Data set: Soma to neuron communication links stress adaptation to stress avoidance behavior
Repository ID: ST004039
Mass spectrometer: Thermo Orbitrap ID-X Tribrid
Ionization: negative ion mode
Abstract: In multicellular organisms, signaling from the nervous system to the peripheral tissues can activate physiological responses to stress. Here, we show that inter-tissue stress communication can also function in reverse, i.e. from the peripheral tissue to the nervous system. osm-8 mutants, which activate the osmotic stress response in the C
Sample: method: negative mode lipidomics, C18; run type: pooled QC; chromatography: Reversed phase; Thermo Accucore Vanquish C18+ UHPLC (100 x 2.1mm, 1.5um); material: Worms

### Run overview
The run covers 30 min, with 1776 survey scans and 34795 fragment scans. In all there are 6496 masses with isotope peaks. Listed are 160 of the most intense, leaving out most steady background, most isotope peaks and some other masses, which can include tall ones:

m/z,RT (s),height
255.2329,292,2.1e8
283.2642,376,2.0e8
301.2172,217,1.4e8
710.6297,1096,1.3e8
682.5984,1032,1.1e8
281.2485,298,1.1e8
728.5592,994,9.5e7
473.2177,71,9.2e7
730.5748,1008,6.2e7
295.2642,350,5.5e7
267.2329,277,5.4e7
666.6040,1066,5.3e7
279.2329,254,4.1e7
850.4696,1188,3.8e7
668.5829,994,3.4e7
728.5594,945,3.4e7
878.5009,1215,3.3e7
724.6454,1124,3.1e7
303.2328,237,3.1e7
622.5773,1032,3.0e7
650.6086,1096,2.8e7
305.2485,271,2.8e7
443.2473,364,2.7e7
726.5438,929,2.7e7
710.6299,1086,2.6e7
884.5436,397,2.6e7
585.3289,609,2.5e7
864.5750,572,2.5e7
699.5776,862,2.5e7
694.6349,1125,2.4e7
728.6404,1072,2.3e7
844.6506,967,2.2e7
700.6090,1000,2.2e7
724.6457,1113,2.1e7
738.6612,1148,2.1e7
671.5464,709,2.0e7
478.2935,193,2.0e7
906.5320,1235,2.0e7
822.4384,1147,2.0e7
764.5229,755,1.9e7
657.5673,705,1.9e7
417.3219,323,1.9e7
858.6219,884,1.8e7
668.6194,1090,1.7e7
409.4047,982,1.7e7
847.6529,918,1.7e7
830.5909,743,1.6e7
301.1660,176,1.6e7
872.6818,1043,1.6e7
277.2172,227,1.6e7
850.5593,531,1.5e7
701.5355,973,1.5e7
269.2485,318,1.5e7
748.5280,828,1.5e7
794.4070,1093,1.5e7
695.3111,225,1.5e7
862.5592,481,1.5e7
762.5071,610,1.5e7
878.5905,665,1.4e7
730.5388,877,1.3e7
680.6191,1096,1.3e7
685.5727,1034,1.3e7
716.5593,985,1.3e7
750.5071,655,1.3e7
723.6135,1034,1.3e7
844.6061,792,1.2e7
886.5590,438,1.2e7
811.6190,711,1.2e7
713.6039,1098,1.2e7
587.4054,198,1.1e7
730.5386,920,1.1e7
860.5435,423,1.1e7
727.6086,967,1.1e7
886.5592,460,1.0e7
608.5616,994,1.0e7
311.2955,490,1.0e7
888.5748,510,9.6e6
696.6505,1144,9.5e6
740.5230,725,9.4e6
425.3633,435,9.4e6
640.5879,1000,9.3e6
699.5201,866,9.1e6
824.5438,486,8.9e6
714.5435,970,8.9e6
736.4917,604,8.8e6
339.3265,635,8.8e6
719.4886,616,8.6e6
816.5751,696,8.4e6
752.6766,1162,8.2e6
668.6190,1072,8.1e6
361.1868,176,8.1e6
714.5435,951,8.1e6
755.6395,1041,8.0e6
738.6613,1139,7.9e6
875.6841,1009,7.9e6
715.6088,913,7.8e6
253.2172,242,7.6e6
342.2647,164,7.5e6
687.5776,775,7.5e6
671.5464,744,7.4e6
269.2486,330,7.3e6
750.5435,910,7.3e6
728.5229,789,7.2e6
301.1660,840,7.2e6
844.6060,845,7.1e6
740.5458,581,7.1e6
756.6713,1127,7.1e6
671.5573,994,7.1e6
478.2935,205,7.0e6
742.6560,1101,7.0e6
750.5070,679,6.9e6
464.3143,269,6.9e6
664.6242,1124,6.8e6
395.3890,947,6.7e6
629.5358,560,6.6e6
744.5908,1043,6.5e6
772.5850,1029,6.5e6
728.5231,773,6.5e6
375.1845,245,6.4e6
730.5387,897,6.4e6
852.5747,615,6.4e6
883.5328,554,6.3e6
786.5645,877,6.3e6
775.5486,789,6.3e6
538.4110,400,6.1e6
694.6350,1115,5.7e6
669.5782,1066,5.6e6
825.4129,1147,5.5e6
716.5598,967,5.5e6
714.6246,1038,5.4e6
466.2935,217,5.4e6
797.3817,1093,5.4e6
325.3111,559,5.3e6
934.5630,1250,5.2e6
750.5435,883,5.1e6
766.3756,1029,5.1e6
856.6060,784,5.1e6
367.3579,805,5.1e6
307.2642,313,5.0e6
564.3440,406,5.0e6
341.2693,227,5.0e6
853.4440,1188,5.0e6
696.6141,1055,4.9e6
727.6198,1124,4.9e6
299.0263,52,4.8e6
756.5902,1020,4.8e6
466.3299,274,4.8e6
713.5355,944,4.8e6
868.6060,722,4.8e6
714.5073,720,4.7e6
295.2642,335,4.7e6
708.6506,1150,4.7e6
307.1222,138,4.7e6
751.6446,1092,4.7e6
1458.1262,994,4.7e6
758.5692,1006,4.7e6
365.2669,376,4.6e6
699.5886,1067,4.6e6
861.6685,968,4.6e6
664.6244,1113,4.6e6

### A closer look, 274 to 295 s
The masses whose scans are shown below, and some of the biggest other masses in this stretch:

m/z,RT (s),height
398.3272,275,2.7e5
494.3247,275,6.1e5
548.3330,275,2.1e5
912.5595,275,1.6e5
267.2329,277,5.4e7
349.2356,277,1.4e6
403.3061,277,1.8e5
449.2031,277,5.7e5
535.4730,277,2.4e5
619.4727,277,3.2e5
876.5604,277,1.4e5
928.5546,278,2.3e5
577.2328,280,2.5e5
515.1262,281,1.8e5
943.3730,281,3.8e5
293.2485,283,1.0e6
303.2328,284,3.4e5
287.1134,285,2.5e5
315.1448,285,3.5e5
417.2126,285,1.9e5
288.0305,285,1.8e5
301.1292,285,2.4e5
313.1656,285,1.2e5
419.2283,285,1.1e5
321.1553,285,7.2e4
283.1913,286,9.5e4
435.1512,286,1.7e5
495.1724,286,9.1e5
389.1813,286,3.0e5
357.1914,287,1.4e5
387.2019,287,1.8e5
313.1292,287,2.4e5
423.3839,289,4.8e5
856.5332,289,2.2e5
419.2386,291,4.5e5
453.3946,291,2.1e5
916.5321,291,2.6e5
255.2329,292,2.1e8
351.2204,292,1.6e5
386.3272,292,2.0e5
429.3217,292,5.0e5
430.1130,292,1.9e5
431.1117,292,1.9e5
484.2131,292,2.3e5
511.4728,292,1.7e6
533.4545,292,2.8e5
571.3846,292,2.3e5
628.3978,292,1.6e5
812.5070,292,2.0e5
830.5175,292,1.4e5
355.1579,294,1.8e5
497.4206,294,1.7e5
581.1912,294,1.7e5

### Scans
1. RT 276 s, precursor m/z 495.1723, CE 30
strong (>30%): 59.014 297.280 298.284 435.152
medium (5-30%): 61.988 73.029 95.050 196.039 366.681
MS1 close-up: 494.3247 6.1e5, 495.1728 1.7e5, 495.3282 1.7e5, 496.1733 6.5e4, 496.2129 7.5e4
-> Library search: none. Formula: undetermined. Mass differences fit C2H4O2 to 435.152. The spectrum may be mixed.

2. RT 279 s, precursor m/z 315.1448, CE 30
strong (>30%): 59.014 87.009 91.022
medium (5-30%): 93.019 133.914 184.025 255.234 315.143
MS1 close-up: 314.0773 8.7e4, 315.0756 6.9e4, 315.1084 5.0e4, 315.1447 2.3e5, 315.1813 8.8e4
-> The ion is C15H23O7-. This ion alone may not settle the call. The spectrum may be mixed.

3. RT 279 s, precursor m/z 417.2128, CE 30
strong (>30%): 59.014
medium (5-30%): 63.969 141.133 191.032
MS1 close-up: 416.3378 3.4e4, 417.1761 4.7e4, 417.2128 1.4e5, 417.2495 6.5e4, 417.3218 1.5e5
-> The ion is C20H33O9-. A better scan would help confirm this. The spectrum may be mixed.
Peak formulas, by exact mass:
59.014 = C2H3O2-

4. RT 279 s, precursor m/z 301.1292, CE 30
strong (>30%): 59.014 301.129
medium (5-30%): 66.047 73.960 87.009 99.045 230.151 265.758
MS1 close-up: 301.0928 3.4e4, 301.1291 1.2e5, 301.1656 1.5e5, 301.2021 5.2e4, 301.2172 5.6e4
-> Ion formula probably C14H21O7-. The spectrum may be mixed.
Peak formulas, by exact mass:
59.014 = C2H3O2-
87.009 = C3H3O3-
99.045 = C5H7O2-
301.129 = precursor

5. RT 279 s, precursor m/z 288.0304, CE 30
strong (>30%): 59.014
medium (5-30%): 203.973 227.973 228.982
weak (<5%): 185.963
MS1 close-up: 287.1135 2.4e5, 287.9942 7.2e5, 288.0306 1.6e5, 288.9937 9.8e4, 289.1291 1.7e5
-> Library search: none. Formula candidates: C11H12Cl2N3O2- 0.41. The spectrum may be mixed.

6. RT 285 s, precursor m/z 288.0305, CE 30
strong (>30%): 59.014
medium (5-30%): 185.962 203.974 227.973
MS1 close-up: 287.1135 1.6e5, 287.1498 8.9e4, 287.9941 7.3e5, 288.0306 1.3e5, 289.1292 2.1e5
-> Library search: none. Formula candidates: C11H12Cl2N3O2- 0.24. The spectrum may be mixed.

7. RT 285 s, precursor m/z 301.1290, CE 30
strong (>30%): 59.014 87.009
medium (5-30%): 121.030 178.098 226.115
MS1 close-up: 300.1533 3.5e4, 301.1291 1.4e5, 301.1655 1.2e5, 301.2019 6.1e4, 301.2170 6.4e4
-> Ion formula probably C14H21O7-. The spectrum may be mixed.
Peak formulas, by exact mass:
59.014 = C2H3O2-
87.009 = C3H3O3-
121.030 = C7H5O2-

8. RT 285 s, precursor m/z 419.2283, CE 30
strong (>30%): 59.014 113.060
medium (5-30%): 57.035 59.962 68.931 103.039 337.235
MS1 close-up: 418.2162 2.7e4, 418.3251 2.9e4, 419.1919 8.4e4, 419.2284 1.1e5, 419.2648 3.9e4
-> Ion formula probably C20H35O9-. The spectrum may be mixed.
Peak formulas, by exact mass:
57.035 = C3H5O-
59.014 = C2H3O2-
113.060 = C6H9O2-

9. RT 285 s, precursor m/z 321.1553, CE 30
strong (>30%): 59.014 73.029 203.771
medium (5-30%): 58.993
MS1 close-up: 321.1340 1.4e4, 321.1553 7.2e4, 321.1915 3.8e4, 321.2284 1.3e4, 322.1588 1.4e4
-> Ion formula probably C14H25O8-.
Peak formulas, by exact mass:
59.014 = C2H3O2-
73.029 = C3H5O2-

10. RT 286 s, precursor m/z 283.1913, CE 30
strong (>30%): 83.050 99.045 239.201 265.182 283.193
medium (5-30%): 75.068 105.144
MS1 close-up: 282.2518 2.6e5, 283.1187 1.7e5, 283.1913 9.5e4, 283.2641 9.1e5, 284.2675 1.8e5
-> The ion is C16H27O4-.
Peak formulas, by exact mass:
83.050 = C5H7O-
99.045 = C5H7O2-
239.201 = C15H27O2- loss of CO2
265.182 = C16H25O3- loss of H2O
283.193 = precursor
Structure candidates for C16H28O4 [M-H]-, most likely first:
Koninginin A, CCCCCCC1OC23OC1CCC2C(O)CCC3O 10%
none of these 90%

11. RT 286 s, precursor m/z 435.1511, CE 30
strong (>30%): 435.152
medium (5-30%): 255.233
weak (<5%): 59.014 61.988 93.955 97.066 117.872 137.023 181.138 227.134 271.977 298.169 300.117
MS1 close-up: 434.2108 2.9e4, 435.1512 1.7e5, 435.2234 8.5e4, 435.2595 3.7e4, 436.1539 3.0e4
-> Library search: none. Formula: undetermined. The spectrum may be mixed.

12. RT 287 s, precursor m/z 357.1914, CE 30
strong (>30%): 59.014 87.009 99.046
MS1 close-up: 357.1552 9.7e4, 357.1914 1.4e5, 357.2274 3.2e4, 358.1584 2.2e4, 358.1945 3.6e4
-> The ion is C18H29O7-.
Peak formulas, by exact mass:
59.014 = C2H3O2-
87.009 = C3H3O3-
99.046 = C5H7O2-

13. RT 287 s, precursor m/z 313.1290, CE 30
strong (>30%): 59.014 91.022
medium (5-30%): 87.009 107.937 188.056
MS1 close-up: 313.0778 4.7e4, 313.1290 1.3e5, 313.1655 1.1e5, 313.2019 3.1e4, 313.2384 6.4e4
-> Ion formula probably C15H21O7-. This ion alone may not settle the call. The spectrum may be mixed.

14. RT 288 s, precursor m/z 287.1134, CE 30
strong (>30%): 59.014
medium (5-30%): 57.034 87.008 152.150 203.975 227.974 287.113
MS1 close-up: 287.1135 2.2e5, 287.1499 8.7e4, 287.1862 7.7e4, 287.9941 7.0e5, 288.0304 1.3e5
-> Ion formula probably C13H19O7-.
Peak formulas, by exact mass:
57.034 = C3H5O-
59.014 = C2H3O2-
87.008 = C3H3O3-
287.113 = precursor

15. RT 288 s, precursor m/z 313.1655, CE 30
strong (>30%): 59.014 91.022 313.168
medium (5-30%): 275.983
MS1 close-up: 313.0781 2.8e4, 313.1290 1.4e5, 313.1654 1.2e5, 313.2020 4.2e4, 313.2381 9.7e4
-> The ion is C16H25O6-. A better scan would help confirm this. The spectrum may be mixed.

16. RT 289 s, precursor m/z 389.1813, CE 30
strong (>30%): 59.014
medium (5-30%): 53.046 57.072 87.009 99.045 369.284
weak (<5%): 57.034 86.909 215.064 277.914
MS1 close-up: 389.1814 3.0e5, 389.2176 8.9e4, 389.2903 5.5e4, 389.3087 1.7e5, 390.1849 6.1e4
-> The ion is C18H29O9-.
Peak formulas, by exact mass:
57.034 = C3H5O-
59.014 = C2H3O2-
87.009 = C3H3O3-
99.045 = C5H7O2-

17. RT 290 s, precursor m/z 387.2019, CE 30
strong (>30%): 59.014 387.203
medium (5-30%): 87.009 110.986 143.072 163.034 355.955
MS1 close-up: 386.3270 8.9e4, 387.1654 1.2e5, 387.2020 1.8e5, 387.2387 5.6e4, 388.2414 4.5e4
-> The ion is C19H31O8-.
Peak formulas, by exact mass:
59.014 = C2H3O2-
87.009 = C3H3O3-
143.072 = C7H11O3-
387.203 = precursor

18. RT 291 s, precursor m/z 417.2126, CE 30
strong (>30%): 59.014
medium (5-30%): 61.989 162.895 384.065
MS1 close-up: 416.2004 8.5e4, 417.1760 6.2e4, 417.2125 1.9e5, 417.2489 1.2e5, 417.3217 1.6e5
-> Ion formula probably C20H33O9-. The spectrum may be mixed.
Peak formulas, by exact mass:
59.014 = C2H3O2-

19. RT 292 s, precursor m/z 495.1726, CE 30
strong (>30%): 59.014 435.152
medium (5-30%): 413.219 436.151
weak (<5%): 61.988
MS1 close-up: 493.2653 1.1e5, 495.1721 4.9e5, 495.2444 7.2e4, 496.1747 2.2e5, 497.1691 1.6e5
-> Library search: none. Formula: undetermined. Mass differences fit C2H4O2 to 435.152.

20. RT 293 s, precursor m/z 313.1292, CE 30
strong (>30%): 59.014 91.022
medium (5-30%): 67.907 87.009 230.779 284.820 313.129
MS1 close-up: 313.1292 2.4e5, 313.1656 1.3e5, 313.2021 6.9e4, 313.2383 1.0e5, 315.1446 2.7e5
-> Ion formula probably C15H21O7-. A better scan would help confirm this. The spectrum may be mixed.
Peak formulas, by exact mass:
59.014 = C2H3O2-
87.009 = C3H3O3-
313.129 = precursor

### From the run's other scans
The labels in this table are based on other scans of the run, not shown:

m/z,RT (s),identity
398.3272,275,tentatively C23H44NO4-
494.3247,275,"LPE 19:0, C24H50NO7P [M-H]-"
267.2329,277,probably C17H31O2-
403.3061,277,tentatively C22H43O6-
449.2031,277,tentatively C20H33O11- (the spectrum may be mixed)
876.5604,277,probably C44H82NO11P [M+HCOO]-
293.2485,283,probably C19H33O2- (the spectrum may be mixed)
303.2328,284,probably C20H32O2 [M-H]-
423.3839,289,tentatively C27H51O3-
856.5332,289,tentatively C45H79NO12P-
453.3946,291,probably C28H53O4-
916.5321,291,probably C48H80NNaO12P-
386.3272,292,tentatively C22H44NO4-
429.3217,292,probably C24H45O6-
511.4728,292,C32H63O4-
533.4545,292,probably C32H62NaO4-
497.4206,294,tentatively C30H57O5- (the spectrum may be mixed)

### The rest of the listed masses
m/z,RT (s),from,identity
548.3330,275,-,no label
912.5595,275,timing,probably [M-H+CH3COONa]- of the molecule that gives 876.5604 (C44H82NO11P)
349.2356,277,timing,probably [M-H+CH3COONa]- of the molecule that gives 267.2329 (C17H32O2)
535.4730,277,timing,probably [2M-H]- of the molecule that gives 267.2329 (C17H32O2)
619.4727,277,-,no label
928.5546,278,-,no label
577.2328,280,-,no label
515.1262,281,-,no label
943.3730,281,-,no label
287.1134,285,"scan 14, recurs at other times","tentatively C13H19O7- (perhaps background, or a peak's tail)"
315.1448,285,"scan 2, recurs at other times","probably C15H23O7- (the spectrum may be mixed) (perhaps background, or a peak's tail)"
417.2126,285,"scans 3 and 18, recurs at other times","probably C20H33O9- (the spectrum may be mixed) (perhaps background, or a peak's tail)"
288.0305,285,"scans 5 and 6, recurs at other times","no label (perhaps background, or a peak's tail)"
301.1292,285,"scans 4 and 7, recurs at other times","tentatively C14H21O7- (the spectrum may be mixed) (perhaps background, or a peak's tail)"
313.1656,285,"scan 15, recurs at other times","probably C16H25O6- (the spectrum may be mixed) (perhaps background, or a peak's tail)"
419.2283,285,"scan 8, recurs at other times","tentatively C20H35O9- (the spectrum may be mixed) (perhaps background, or a peak's tail)"
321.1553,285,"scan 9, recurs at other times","tentatively C14H25O8- (perhaps background, or a peak's tail)"
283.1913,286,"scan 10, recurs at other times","C16H27O4- (perhaps background, or a peak's tail)"
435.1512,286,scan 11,no label
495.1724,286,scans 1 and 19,no label
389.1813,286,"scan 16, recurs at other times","C18H29O9- (perhaps background, or a peak's tail)"
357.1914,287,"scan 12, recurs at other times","C18H29O7- (perhaps background, or a peak's tail)"
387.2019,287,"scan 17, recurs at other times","C19H31O8- (perhaps background, or a peak's tail)"
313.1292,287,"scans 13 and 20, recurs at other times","tentatively C15H21O7- (the spectrum may be mixed) (perhaps background, or a peak's tail)"
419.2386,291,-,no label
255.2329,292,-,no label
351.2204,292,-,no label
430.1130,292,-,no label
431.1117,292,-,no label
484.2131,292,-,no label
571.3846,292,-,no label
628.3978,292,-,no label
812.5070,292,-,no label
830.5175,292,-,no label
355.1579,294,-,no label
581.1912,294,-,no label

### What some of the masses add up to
- At 277 s, 2 masses probably come from one molecule, C44H82NO11P: 876.5604 [M+HCOO]- and 912.5595 [M-H+CH3COONa]-.
- At 277 s, 3 masses probably come from one molecule, C17H32O2: 267.2329 [M-H]-, 349.2356 [M-H+CH3COONa]- and 535.4730 [2M-H]-.